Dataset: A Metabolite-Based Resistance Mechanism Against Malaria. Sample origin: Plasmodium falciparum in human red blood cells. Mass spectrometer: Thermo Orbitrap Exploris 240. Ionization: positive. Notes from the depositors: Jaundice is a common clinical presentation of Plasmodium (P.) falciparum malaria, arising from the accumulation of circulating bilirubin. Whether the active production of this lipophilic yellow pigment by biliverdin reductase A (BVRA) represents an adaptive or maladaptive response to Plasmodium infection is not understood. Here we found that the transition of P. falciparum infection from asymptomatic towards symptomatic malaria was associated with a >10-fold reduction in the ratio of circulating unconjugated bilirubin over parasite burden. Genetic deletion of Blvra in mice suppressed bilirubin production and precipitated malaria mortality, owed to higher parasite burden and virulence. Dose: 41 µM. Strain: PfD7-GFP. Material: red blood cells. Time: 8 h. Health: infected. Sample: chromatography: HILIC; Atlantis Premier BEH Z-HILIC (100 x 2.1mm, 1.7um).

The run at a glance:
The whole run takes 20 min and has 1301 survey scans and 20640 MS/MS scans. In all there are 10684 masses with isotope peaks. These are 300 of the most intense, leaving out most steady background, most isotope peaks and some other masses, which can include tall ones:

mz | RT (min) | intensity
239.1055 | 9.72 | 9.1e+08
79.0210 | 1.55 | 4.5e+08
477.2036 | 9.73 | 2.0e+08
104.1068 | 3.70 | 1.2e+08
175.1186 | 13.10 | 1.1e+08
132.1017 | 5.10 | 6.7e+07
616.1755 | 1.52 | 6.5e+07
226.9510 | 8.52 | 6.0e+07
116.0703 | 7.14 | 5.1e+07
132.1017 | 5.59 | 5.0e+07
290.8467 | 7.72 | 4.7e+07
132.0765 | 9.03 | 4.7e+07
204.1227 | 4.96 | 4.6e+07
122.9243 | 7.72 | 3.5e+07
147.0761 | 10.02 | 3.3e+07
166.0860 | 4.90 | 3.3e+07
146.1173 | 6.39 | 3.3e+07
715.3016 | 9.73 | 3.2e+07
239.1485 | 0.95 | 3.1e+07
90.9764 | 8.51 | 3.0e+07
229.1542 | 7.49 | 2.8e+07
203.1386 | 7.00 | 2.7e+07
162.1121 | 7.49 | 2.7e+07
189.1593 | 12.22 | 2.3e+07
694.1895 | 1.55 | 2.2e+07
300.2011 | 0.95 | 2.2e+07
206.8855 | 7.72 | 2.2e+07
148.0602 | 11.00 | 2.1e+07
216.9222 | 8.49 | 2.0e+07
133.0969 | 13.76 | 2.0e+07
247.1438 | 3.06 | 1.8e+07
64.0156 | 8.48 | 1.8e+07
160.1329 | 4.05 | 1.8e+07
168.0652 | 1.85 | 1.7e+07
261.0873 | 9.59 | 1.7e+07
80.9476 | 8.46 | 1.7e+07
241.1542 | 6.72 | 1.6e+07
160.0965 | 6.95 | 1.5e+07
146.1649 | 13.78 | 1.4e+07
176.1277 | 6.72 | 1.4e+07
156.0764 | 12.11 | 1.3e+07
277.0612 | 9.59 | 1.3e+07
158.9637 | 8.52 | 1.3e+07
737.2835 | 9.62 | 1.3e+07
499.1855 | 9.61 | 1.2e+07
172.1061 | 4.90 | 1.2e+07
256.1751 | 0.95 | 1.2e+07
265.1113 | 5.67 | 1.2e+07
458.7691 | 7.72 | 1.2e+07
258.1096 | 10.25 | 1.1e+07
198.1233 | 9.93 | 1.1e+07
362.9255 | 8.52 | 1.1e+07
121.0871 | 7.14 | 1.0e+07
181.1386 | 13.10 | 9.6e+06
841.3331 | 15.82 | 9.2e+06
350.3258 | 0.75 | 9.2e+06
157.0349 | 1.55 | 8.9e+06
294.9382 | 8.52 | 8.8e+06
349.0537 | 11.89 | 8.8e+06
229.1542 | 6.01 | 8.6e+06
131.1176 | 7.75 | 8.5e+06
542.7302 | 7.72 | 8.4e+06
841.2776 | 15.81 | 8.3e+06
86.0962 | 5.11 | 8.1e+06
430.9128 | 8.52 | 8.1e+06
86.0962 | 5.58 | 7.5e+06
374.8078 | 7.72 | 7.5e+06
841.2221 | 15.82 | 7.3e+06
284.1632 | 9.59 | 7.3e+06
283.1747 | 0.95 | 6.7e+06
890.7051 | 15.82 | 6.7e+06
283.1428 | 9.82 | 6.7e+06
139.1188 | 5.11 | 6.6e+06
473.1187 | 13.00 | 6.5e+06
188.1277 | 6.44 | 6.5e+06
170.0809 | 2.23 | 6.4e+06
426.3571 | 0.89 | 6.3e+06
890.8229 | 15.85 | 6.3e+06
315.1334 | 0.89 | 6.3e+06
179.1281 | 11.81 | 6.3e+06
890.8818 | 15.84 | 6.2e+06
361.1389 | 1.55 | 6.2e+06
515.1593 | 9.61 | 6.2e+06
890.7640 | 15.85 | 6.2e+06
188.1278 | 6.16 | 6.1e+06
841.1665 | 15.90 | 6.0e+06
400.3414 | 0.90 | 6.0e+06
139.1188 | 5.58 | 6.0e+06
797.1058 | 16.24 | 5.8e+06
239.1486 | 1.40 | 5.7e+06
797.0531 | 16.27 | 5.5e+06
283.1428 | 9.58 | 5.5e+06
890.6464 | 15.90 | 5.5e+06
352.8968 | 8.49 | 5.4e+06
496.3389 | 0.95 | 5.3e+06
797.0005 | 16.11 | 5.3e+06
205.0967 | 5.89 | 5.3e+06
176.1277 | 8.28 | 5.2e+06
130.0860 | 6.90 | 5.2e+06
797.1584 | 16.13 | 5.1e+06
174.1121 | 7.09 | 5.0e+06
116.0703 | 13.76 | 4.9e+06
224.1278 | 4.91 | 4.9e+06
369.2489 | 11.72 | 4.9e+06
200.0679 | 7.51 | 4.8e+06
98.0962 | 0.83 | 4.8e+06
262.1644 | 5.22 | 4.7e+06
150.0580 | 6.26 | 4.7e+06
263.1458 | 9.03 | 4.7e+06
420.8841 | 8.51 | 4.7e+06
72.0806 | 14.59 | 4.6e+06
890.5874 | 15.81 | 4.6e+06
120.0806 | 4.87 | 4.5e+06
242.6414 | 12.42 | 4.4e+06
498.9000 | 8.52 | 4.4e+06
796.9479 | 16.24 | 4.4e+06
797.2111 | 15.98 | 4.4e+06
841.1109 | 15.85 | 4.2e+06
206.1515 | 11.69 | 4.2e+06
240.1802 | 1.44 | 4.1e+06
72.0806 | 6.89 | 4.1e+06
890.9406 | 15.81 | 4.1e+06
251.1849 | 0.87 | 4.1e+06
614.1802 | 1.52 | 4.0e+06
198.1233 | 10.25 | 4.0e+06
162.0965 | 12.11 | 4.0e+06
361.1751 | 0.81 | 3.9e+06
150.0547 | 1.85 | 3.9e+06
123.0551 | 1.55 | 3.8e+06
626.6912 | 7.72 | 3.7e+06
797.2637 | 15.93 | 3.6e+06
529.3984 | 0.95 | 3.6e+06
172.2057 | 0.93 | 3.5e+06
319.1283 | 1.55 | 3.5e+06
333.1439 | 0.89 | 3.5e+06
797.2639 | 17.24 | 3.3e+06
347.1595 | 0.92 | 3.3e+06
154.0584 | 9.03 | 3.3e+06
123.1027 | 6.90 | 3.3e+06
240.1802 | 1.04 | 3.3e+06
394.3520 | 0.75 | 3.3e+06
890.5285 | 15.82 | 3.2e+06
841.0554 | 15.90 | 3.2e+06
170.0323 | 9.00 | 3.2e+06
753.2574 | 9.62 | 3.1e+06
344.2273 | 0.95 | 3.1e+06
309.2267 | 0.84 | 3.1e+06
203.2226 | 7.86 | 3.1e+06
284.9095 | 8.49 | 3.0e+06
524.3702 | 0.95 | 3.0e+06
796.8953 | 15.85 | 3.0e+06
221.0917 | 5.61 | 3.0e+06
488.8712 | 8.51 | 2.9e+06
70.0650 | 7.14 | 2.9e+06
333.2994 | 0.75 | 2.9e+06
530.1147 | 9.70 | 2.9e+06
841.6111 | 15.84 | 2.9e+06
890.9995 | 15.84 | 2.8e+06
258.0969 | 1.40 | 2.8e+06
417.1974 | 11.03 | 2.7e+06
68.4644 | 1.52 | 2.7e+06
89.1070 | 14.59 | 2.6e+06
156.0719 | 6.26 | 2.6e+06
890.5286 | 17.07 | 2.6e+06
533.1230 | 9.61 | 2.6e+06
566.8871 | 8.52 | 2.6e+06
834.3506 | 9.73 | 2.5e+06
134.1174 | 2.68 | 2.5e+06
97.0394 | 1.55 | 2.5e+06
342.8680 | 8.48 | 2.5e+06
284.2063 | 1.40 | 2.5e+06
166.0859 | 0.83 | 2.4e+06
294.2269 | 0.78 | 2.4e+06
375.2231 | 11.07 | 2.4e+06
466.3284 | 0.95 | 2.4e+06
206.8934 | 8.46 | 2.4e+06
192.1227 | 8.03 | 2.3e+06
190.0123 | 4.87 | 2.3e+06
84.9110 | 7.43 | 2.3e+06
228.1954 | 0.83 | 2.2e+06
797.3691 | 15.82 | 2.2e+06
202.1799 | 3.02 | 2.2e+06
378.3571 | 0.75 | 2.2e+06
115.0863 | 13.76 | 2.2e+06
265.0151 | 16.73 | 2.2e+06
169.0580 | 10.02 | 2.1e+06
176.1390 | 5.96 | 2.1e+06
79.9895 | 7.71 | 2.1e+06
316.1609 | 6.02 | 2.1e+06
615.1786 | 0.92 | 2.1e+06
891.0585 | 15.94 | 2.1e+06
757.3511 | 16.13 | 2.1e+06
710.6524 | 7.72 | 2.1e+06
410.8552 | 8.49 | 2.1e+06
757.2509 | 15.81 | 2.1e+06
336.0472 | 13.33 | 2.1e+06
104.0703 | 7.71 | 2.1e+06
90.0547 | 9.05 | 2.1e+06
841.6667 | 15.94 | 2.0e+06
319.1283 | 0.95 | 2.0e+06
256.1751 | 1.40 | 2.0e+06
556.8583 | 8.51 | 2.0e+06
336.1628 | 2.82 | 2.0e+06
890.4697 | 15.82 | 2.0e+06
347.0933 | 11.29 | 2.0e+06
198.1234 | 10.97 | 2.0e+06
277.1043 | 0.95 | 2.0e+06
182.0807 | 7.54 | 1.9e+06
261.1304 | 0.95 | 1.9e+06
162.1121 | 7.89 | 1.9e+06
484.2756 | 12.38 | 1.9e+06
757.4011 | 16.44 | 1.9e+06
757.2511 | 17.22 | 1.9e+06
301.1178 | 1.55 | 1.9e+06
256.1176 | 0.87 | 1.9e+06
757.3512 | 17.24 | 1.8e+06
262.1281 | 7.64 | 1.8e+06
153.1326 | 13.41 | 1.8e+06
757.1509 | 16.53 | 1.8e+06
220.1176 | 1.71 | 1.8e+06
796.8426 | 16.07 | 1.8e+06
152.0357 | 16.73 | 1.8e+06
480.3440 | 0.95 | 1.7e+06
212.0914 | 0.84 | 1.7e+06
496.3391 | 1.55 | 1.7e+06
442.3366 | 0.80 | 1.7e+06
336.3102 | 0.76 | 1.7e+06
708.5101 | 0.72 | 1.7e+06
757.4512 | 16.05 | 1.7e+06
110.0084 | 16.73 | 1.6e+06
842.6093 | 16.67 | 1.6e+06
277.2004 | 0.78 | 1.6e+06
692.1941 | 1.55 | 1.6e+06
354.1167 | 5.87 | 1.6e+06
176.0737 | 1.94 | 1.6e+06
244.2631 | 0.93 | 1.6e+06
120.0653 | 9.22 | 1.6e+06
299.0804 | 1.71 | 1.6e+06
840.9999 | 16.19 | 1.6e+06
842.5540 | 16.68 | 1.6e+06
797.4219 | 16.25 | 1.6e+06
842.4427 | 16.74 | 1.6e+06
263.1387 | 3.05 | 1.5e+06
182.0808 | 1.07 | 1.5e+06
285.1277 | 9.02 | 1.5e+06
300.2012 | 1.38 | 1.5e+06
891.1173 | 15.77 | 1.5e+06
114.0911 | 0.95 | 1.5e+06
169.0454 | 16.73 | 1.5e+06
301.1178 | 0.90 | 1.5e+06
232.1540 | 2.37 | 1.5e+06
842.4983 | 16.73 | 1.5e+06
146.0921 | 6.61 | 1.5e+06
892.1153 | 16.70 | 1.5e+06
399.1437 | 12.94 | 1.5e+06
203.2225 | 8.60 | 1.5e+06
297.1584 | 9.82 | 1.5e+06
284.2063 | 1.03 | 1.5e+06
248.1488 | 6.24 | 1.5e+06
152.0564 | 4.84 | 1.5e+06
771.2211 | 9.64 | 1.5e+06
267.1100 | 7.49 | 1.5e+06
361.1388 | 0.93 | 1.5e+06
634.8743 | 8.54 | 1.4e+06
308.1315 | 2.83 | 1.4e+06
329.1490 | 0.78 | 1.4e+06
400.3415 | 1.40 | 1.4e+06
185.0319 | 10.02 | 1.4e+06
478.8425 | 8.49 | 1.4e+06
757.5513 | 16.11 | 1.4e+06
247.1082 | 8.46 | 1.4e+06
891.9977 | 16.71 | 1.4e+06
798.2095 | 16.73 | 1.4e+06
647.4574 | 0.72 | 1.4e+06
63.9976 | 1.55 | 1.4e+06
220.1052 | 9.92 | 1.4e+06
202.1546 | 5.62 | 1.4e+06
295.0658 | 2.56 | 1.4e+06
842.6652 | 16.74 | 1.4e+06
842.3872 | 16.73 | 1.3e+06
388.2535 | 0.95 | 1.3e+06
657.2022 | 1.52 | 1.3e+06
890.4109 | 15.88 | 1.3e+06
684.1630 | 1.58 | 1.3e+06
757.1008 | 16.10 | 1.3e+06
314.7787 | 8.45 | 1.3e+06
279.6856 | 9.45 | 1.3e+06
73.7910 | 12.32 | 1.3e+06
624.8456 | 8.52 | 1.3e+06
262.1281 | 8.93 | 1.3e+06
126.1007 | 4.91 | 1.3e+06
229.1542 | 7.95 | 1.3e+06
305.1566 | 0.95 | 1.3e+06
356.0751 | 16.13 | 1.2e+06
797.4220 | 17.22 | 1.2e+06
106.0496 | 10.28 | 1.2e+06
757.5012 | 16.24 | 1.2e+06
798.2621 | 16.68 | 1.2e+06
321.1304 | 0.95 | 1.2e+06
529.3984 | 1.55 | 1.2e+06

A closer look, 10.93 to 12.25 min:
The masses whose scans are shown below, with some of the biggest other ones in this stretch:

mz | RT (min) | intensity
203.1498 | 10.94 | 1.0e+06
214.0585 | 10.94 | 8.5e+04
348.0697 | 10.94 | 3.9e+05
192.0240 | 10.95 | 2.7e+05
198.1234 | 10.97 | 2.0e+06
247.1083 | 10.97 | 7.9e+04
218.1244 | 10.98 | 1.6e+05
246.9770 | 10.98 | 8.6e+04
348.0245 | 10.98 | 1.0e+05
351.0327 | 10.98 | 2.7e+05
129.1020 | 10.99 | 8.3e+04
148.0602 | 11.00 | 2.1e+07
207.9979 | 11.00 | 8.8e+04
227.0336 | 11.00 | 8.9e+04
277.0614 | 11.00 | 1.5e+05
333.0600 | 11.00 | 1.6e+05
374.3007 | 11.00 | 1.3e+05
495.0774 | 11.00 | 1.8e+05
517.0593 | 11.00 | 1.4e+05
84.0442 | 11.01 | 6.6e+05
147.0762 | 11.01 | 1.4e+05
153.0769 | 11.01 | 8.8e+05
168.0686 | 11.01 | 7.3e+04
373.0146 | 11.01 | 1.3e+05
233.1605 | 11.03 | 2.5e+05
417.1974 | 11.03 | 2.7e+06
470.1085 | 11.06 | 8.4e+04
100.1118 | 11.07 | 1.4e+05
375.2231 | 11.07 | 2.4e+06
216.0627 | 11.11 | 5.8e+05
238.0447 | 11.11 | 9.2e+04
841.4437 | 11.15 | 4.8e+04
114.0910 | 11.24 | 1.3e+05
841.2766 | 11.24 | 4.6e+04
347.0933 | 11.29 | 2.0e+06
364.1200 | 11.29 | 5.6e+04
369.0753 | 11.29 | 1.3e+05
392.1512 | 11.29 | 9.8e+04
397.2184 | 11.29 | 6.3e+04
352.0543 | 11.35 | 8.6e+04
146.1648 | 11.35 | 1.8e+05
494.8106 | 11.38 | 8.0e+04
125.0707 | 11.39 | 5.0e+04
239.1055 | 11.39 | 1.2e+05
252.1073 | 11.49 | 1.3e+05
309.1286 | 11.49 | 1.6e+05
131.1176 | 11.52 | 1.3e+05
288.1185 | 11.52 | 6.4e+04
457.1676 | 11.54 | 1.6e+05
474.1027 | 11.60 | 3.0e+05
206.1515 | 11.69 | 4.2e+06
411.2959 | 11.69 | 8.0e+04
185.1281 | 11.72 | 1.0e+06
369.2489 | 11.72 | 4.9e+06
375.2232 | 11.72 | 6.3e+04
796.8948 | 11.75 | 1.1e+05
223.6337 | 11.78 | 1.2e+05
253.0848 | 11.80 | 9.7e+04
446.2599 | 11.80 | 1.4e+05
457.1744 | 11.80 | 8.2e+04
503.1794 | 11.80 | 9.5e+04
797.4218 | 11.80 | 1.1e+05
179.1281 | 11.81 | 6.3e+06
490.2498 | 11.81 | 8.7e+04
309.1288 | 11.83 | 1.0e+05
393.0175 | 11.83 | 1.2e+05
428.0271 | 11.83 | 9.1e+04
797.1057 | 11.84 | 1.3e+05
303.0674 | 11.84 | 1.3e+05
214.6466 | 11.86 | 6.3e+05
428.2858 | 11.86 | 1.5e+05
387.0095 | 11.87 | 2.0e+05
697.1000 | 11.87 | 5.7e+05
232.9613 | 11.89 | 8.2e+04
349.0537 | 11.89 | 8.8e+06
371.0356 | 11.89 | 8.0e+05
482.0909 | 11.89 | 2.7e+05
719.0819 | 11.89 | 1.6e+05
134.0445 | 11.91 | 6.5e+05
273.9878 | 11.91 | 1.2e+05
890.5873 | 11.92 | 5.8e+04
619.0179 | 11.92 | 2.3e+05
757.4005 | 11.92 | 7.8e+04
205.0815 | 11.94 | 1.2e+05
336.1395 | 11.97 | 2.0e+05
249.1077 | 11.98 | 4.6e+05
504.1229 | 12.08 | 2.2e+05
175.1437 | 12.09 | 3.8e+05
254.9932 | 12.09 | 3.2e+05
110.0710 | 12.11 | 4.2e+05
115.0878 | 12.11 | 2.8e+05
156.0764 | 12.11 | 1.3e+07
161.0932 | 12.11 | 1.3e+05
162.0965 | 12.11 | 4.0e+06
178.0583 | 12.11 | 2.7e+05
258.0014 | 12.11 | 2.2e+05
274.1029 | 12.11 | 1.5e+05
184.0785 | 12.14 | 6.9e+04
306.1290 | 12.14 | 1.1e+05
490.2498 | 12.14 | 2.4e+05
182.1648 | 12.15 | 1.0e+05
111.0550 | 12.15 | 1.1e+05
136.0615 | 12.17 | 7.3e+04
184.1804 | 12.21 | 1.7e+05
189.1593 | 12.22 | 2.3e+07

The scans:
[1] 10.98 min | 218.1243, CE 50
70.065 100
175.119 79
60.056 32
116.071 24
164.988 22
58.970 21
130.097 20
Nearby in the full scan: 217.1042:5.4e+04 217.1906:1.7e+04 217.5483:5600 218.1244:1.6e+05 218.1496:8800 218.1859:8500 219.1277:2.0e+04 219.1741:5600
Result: C7H16N5O3+; most likely C7H15N5O3 as [M+H]+. No structure assigned. Class: Carboxylic acids and derivatives.
Possible structures for C7H15N5O3 [M+H]+ (probability): carbamoyl 2-amino-5-(diaminomethylideneamino)pentanoate, NC(=O)OC(=O)C(N)CCCN=C(N)N, p=0.13; NC(=O)NC(CCCN=C(N)N)C(=O)O, p=0.09; not listed, p=0.78

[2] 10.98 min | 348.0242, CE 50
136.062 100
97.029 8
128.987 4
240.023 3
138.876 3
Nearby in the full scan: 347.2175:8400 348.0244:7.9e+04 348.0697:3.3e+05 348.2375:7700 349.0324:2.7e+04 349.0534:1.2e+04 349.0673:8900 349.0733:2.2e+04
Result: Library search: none. No formula scored well. By mass alone: 136.062 C5H6N5+, 97.029 C5H5O2+. Possible markers: 136.062 (protonated adenine). The spectrum may be mixed.

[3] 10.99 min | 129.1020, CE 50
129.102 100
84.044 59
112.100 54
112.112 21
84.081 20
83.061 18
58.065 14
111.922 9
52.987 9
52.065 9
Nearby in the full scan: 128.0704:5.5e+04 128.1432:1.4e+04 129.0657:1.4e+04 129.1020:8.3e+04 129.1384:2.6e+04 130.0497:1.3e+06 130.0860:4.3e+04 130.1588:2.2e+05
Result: Composition C6H13N2O+; not identified further. May be an in-source fragment.

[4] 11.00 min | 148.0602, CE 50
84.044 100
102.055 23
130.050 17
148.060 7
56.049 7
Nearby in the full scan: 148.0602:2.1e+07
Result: Putatively glutamic acid (C5H9NO4, [M+H]+): NC(CCC(=O)O)C(=O)O

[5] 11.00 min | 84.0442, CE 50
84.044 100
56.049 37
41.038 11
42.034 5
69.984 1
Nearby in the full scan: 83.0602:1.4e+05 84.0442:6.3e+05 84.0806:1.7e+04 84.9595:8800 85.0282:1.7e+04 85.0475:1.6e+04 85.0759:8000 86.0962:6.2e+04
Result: Elutes with scan 4, which has this ion among its fragments, so it may be a piece broken off in the ion source. Going by this scan only: Composition C4H6NO+; not identified further. May be an in-source fragment.

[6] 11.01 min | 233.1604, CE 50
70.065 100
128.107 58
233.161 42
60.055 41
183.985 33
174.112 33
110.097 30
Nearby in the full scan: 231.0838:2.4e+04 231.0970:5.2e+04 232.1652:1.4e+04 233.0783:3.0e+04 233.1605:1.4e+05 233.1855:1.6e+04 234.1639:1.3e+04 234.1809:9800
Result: C9H21N4O3+; most likely C9H20N4O3 as [M+H]+. No structure assigned. Class: Carboxylic acids and derivatives.

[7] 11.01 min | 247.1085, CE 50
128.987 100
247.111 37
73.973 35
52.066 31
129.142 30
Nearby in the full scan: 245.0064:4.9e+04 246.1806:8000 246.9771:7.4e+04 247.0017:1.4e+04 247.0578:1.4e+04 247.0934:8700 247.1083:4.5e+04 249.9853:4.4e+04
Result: Tentative composition C8H20N2NaO3S+. This ion alone may not settle the call. The spectrum may be mixed.

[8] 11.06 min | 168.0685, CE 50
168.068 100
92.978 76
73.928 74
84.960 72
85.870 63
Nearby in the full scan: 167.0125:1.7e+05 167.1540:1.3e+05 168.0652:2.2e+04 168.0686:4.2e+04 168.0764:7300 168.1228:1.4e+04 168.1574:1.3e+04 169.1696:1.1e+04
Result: Tentative composition C5H14NO3S+. May be an in-source fragment. Some main peaks are unassigned, so the spectrum may be mixed. The spectrum may be mixed.

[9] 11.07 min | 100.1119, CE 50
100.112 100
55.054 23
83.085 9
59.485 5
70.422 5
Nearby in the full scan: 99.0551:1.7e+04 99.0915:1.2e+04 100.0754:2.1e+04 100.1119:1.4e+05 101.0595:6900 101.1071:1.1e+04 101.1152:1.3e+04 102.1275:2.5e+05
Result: Composition C6H14N+; not identified further.

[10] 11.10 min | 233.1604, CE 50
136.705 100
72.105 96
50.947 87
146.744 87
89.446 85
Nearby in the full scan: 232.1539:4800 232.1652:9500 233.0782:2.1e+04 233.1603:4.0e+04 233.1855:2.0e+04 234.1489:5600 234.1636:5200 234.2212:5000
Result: Composition C9H21N4O3+; not identified further. This scan alone may not settle the call. Some main peaks are unassigned, so the spectrum may be mixed. The spectrum may be mixed.

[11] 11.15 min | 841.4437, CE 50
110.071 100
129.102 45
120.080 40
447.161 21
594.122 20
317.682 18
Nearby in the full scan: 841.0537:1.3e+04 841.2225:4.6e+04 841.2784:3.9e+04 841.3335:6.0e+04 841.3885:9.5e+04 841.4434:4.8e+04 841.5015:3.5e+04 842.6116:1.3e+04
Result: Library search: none. No formula scored well. By mass alone: 129.102 C6H13N2O+, 120.080 C8H10N+, 110.071 C5H8N3+. Possible markers: 120.080 (phenylalanine immonium), 110.071 (histidine immonium). The spectrum may be mixed.

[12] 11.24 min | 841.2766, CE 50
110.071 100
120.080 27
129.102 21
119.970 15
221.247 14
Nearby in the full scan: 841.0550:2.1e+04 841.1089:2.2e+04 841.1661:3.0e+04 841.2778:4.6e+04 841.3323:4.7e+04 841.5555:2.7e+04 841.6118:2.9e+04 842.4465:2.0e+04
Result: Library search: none. No formula scored well. By mass alone: 129.102 C6H13N2O+, 120.080 C8H10N+, 110.071 C5H8N3+. Possible markers: 120.080 (phenylalanine immonium), 110.071 (histidine immonium). The spectrum may be mixed.

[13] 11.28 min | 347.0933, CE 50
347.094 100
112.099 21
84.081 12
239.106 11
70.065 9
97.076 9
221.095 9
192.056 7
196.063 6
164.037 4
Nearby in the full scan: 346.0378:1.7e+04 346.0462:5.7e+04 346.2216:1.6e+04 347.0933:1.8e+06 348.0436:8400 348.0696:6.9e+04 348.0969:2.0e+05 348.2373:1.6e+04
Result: C10H23N2O7S2+; most likely C10H22N2O7S2 as [M+H]+. No structure assigned. Class: Diazinanes.
Possible structures for C10H22N2O7S2 [M+H]+ (probability): O=S(=O)(O)CCOCCN1CCN(CCS(=O)(=O)O)CC1 (in silico), p=0.21; O=S(=O)(O)CCOS(=O)(=O)CCN1CCN(CCO)CC1, p=0.05; not listed, p=0.74

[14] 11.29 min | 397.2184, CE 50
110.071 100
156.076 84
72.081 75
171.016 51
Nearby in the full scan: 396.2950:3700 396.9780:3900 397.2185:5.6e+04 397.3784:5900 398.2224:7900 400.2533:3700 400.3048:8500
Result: C17H29N6O5+; most likely C17H28N6O5 as [M+H]+. No structure assigned.
Possible structures for C17H28N6O5 [M+H]+ (probability): CC(NC(=O)C(C)NC(=O)C(N)C(C)C)C(=O)NC(Cc1cnc[nH]1)C(=O)O (in silico), p=0.10; CC(N)C(=O)NC(C)C(=O)NC(C(=O)NC(Cc1cnc[nH]1)C(=O)O)C(C)C (in silico), p=0.03; not listed, p=0.87

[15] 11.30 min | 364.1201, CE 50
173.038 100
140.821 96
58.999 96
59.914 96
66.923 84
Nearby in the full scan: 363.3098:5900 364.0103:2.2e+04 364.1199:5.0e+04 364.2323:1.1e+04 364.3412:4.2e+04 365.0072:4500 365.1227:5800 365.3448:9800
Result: Composition C10H26N3O7S2+; not identified further. This ion alone may not settle the call. Some main peaks are unassigned, so the spectrum may be mixed. The spectrum may be mixed.

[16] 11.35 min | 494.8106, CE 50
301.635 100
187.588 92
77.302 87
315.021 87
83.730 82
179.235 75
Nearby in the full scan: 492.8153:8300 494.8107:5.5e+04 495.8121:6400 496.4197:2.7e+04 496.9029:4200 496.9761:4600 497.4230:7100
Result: Reads as inorganic or metal-containing ion. This scan alone may not settle the call.

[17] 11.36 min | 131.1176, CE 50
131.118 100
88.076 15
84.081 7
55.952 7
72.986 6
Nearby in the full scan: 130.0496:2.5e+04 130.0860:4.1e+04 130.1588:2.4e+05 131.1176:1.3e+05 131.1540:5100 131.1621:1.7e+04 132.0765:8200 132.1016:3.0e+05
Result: Composition C6H15N2O+; not identified further. May be an in-source fragment.

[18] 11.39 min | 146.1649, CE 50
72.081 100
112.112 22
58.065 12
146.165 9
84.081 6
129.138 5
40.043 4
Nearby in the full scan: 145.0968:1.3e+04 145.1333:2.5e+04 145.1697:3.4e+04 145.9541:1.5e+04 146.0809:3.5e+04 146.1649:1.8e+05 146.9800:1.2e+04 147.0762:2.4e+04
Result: [M+H]+ of spermidine (C7H19N3); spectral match. NCCCCNCCCN. Compound class: Organic nitrogen compounds / Organonitrogen compounds.

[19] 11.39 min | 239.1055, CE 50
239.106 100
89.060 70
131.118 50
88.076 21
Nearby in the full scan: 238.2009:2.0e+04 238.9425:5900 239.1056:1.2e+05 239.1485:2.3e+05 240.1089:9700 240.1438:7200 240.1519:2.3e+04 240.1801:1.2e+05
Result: C8H18N2O4S, seen as [M+H]+; assigned to 4-(2-Hydroxyethyl)-1-piperazineethanesulfonic acid, O=S(=O)(O)CCN1CCN(CCO)CC1. Class: Diazinanes.
Possible structures for C8H18N2O4S [M+H]+ (probability): 4-(2-Hydroxyethyl)-1-piperazineethanesulfonic acid, O=S(=O)(O)CCN1CCN(CCO)CC1, p=0.94; not listed, p=0.06

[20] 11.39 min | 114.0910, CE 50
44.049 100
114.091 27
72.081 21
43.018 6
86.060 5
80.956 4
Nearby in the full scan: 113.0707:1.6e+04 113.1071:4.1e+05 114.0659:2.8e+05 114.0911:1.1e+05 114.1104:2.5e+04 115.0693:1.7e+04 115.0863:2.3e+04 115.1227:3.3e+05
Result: Composition C6H12NO+; not identified further.

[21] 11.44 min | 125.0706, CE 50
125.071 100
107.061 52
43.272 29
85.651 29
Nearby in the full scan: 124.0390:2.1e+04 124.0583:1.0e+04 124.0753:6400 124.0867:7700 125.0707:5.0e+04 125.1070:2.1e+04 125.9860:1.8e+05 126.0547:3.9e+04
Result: Composition C6H9N2O+; not identified further. This scan alone may not settle the call.

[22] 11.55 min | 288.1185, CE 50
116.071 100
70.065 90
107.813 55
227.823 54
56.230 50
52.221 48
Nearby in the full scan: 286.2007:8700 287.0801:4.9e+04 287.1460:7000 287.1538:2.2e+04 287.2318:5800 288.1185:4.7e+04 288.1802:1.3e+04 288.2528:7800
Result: Tentative composition C11H18N3O6+. Some main peaks are unassigned, so the spectrum may be mixed.

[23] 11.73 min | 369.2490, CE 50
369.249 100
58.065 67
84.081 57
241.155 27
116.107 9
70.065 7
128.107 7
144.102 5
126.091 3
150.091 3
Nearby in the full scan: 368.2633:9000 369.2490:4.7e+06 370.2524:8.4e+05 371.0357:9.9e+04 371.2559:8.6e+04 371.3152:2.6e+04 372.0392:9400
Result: Tentative composition C18H33N4O4+.

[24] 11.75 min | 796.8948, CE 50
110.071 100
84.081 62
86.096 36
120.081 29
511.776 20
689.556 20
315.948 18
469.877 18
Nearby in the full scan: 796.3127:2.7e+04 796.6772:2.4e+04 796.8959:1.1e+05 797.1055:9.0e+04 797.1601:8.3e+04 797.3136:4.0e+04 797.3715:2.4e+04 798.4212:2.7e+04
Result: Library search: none. No formula scored well. By mass alone: 120.081 C8H10N+, 110.071 C5H8N3+, 86.096 C5H12N+, 84.081 C5H10N+. Possible markers: 120.081 (phenylalanine immonium), 110.071 (histidine immonium), 86.096 (leucine or isoleucine immonium). The spectrum may be mixed.

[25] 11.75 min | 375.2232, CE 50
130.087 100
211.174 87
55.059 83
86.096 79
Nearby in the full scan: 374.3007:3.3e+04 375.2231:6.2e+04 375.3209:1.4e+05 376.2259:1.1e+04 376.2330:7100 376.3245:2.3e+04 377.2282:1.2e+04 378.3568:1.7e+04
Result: Tentative composition C16H31N4O6+. The spectrum may be mixed.

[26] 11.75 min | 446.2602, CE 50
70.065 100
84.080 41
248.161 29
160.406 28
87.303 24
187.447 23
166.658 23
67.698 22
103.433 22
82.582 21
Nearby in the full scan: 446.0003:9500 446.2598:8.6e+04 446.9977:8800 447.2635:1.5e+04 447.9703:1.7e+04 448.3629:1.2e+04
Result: Tentative composition C19H36N5O7+.

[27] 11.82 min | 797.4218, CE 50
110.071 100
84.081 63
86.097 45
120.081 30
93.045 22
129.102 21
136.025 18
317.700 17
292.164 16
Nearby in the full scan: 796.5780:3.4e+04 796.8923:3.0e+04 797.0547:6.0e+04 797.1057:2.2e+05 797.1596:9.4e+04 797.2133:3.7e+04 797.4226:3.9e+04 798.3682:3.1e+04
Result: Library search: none. No formula scored well. By mass alone: 120.081 C8H10N+, 110.071 C5H8N3+, 93.045 C5H5N2+, 86.097 C5H12N+, 84.081 C5H10N+. Possible markers: 120.081 (phenylalanine immonium), 110.071 (histidine immonium), 86.097 (leucine or isoleucine immonium). The spectrum may be mixed.

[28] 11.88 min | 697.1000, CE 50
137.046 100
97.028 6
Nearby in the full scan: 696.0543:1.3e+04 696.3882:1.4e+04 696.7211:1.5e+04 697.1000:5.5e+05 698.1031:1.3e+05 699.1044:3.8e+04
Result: Composition C20H27N8O16P2+; not identified further. Class: Purine nucleotides.

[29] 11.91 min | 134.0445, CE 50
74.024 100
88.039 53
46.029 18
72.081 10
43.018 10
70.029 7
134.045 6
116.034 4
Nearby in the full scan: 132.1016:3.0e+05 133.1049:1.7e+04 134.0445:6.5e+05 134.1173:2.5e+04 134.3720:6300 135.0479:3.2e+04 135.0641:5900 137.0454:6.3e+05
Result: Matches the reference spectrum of Aspartic acid. Formula C4H7NO4, ion [M+H]+, structure C(N)(CC(=O)O)C(=O)O. Stereochemistry is not determined. Compound class: Carboxylic acids and derivatives.

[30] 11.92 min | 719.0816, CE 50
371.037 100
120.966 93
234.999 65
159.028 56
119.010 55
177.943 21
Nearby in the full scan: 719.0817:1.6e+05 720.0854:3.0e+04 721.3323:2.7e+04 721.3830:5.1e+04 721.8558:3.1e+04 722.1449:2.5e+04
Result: Composition C20H26N8NaO16P2+; not identified further. Class: Purine nucleotides.

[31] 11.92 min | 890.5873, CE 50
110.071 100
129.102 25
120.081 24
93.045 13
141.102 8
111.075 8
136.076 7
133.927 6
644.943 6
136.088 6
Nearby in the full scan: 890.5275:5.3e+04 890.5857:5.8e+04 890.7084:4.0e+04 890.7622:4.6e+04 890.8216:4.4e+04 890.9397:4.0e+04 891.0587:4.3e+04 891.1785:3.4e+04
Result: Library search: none. No formula scored well. By mass alone: 141.102 C7H13N2O+, 129.102 C6H13N2O+, 120.081 C8H10N+, 110.071 C5H8N3+, 93.045 C5H5N2+. Possible markers: 120.081 (phenylalanine immonium), 110.071 (histidine immonium). The spectrum may be mixed.

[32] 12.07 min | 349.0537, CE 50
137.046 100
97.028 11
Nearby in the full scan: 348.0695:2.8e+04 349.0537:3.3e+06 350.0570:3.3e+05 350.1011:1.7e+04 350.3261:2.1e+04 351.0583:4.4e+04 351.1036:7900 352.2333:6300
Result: C10H13N4O8P, seen as [M+H]+. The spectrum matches Inosine-5'-monophosphate, O=P(O)(O)OCC1OC(n2cnc3c(O)ncnc32)C(O)C1O (MSI level 2). Compound class: Nucleosides, nucleotides, and analogues / Purine nucleotides.

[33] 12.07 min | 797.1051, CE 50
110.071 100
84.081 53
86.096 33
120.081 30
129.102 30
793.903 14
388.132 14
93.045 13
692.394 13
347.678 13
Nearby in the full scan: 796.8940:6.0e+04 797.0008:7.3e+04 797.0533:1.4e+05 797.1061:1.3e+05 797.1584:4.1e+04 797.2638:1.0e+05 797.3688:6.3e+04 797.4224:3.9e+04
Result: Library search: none. No formula scored well. By mass alone: 129.102 C6H13N2O+, 120.081 C8H10N+, 110.071 C5H8N3+, 86.096 C5H12N+, 84.081 C5H10N+. Possible markers: 120.081 (phenylalanine immonium), 110.071 (histidine immonium), 86.096 (leucine or isoleucine immonium). The spectrum may be mixed.

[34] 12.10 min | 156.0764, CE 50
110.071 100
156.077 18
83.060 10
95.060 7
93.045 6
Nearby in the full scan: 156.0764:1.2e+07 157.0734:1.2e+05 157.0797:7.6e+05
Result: [M+H]+, C6H9N3O2, NC(Cc1cnc[nH]1)C(=O)O, histidine [level 2]

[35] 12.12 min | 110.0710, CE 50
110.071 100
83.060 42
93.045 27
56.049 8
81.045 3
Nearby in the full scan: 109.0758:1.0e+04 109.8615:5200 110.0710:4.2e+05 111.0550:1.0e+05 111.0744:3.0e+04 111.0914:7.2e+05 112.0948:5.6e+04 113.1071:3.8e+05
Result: Elutes with scan 34, whose fragments include this mass, so it may be a piece formed before the scan. From this scan alone: Composition C5H8N3+; not identified further. May be an in-source fragment.

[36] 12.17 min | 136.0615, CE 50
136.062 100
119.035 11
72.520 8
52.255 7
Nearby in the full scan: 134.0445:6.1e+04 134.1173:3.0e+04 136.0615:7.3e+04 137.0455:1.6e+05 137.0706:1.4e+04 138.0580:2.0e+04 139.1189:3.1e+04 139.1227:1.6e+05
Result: Composition C5H6N5+; not identified further. This scan alone may not settle the call.

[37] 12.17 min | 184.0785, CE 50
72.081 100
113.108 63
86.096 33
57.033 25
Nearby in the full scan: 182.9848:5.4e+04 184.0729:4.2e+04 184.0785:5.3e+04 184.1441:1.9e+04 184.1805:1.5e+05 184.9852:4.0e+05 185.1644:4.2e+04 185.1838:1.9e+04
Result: C9H14NOS+; most likely C9H13NOS as [M+H]+. No structure assigned. This scan alone may not settle the call. The spectrum may be mixed.

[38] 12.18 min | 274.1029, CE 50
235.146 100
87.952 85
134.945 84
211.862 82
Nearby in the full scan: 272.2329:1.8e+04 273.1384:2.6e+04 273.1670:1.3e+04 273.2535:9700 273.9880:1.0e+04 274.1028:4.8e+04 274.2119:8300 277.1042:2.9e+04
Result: Composition C10H16N3O6+; not identified further. This scan alone may not settle the call. Some main peaks are unassigned, so the spectrum may be mixed.

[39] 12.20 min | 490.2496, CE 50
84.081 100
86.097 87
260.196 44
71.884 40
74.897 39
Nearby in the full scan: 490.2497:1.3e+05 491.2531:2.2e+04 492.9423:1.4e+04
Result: Composition C20H36N5O9+; not identified further. Class: Polypeptides. This scan alone may not settle the call.

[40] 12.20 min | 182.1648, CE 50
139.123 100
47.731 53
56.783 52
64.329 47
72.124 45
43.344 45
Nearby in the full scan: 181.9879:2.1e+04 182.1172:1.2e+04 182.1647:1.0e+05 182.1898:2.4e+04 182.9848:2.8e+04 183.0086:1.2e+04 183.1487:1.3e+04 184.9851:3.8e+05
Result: Composition C10H20N3+; not identified further. This scan alone may not settle the call. Some main peaks are unassigned, so the spectrum may be mixed.

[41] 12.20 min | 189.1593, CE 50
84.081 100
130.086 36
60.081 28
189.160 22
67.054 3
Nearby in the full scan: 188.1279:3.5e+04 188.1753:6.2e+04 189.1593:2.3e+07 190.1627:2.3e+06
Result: C9H20N2O2, seen as [M+H]+. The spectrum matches Nepsilon,nepsilon,nepsilon-trimethyllysine, O=C([O-])C(N)CCCC[N+](C)(C)C (MSI level 2). (Carboxylic acids and derivatives)

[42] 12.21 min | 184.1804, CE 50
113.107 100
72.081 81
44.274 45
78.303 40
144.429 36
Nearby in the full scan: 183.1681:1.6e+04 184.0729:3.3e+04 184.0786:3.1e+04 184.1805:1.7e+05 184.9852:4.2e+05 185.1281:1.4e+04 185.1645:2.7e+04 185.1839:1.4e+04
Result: Composition C10H22N3+; not identified further.

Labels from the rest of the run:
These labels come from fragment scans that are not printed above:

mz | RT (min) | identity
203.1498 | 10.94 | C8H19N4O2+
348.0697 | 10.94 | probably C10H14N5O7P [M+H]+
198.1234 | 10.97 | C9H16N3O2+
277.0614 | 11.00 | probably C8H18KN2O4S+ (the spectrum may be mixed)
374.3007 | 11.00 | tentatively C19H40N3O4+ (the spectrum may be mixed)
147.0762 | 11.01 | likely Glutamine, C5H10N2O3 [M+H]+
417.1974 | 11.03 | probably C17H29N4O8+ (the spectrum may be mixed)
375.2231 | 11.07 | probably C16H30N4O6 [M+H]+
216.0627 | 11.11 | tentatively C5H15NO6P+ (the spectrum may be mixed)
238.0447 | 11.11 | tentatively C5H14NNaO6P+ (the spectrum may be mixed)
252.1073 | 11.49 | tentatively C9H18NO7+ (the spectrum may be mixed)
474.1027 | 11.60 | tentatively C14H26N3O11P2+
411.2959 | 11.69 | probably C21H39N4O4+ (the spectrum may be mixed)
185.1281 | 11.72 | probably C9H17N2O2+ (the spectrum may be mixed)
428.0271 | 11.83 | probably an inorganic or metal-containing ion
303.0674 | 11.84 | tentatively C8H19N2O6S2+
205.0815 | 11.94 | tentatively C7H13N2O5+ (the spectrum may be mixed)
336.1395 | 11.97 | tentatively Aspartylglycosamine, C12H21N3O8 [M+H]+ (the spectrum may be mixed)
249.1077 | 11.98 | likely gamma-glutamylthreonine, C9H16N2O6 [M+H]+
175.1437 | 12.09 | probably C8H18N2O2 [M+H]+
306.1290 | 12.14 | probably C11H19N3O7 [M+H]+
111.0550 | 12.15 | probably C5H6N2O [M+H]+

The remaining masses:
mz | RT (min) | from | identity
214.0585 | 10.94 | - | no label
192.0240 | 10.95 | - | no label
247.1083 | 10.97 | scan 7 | tentatively C8H20N2NaO3S+ (the spectrum may be mixed)
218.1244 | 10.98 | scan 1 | probably C7H15N5O3 [M+H]+
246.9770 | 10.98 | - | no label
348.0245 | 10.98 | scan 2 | no label
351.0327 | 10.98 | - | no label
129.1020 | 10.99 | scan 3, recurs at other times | C6H13N2O+ (perhaps background, or a peak's tail)
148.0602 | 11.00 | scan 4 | putatively glutamic acid, C5H9NO4 [M+H]+
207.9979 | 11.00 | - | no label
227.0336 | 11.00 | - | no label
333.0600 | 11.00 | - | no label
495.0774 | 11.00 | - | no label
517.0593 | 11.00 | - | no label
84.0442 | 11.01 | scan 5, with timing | C4H6NO+, probably an in-source fragment of the molecule that gives 148.0602 (putatively glutamic acid)
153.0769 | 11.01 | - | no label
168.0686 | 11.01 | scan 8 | tentatively C5H14NO3S+ (the spectrum may be mixed)
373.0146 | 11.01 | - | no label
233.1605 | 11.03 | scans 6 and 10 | probably C9H20N4O3 [M+H]+
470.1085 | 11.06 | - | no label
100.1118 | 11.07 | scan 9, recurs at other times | C6H14N+ (perhaps background, or a peak's tail)
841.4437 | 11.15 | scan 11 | no label
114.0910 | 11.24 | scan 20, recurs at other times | C6H12NO+ (perhaps background, or a peak's tail)
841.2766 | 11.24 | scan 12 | no label
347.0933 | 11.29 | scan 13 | probably C10H22N2O7S2 [M+H]+
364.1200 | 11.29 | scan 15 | probably C10H26N3O7S2+ (the spectrum may be mixed)
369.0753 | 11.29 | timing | probably [M+Na]+ of the molecule that gives 347.0933 (C10H22N2O7S2)
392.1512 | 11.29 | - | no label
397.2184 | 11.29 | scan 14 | probably C17H28N6O5 [M+H]+
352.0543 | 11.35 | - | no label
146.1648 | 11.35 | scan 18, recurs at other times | putatively spermidine, C7H19N3 [M+H]+ (perhaps background, or a peak's tail)
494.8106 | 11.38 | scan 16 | probably an inorganic or metal-containing ion
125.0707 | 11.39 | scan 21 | probably C6H9N2O+
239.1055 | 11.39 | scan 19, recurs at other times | 4-(2-Hydroxyethyl)-1-piperazineethanesulfonic acid, C8H18N2O4S [M+H]+, usually a lab contaminant (perhaps background, or a peak's tail)
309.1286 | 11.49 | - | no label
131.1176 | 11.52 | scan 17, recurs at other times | C6H15N2O+ (perhaps background, or a peak's tail)
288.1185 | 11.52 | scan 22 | tentatively C11H18N3O6+ (the spectrum may be mixed)
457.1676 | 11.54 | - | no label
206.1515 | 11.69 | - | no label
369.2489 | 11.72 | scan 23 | tentatively C18H33N4O4+
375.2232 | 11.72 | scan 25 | tentatively C16H31N4O6+ (the spectrum may be mixed)
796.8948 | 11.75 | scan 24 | no label
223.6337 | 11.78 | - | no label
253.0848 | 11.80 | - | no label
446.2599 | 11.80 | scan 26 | tentatively C19H36N5O7+
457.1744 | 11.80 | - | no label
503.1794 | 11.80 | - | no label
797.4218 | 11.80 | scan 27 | no label
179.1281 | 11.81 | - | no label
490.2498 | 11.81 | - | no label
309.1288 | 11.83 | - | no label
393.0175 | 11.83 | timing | probably [M+2Na-H]+ of the molecule that gives 349.0537 (putatively Inosine-5'-monophosphate)
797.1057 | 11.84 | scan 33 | no label
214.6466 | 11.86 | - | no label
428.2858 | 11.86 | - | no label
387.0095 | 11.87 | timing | probably [M+K]+ of the molecule that gives 349.0537 (putatively Inosine-5'-monophosphate)
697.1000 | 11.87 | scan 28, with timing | probably [2M+H]+ of the molecule that gives 349.0537 (putatively Inosine-5'-monophosphate)
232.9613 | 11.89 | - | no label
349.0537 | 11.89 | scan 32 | putatively Inosine-5'-monophosphate, C10H13N4O8P [M+H]+
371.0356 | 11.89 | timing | probably [M+Na]+ of the molecule that gives 349.0537 (putatively Inosine-5'-monophosphate)
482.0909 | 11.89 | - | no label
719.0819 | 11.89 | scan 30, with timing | probably [2M+Na]+ of the molecule that gives 349.0537 (putatively Inosine-5'-monophosphate)
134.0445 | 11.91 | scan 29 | putatively Aspartic acid, C4H7NO4 [M+H]+
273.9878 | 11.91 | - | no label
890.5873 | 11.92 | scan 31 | no label
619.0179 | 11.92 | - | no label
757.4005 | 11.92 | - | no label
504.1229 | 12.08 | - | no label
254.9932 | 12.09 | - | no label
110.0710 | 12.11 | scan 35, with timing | C5H8N3+, probably an in-source fragment of the molecule that gives 156.0764 (putatively histidine)
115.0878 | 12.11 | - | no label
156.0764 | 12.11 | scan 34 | putatively histidine, C6H9N3O2 [M+H]+
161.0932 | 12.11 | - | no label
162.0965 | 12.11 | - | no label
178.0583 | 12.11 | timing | probably [M+Na]+ of the molecule that gives 156.0764 (putatively histidine)
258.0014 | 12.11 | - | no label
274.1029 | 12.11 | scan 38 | probably C10H16N3O6+ (the spectrum may be mixed)
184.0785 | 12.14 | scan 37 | probably C9H13NOS [M+H]+ (the spectrum may be mixed)
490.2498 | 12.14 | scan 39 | probably C20H36N5O9+
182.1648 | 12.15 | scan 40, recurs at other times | probably C10H20N3+ (the spectrum may be mixed) (perhaps background, or a peak's tail)
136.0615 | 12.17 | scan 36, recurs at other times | probably C5H6N5+ (perhaps background, or a peak's tail)
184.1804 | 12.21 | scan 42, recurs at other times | C10H22N3+ (perhaps background, or a peak's tail)
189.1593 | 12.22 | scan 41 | putatively Nepsilon,nepsilon,nepsilon-trimethyllysine, C9H20N2O2 [M+H]+

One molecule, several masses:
- At 11.00 min, 2 masses probably come from one molecule, putatively glutamic acid (C5H9NO4): 148.0602 [M+H]+ and 84.0442 fragment.
- At 11.29 min, 2 masses probably come from one molecule, C10H22N2O7S2: 347.0933 [M+H]+ and 369.0753 [M+Na]+.
- At 11.89 min, 6 masses probably come from one molecule, putatively Inosine-5'-monophosphate (C10H13N4O8P): 349.0537 [M+H]+, 371.0356 [M+Na]+, 387.0095 [M+K]+, 393.0175 [M+2Na-H]+, 697.1000 [2M+H]+ and 719.0819 [2M+Na]+.
- At 12.11 min, 3 masses probably come from one molecule, putatively histidine (C6H9N3O2): 156.0764 [M+H]+, 178.0583 [M+Na]+ and 110.0710 fragment.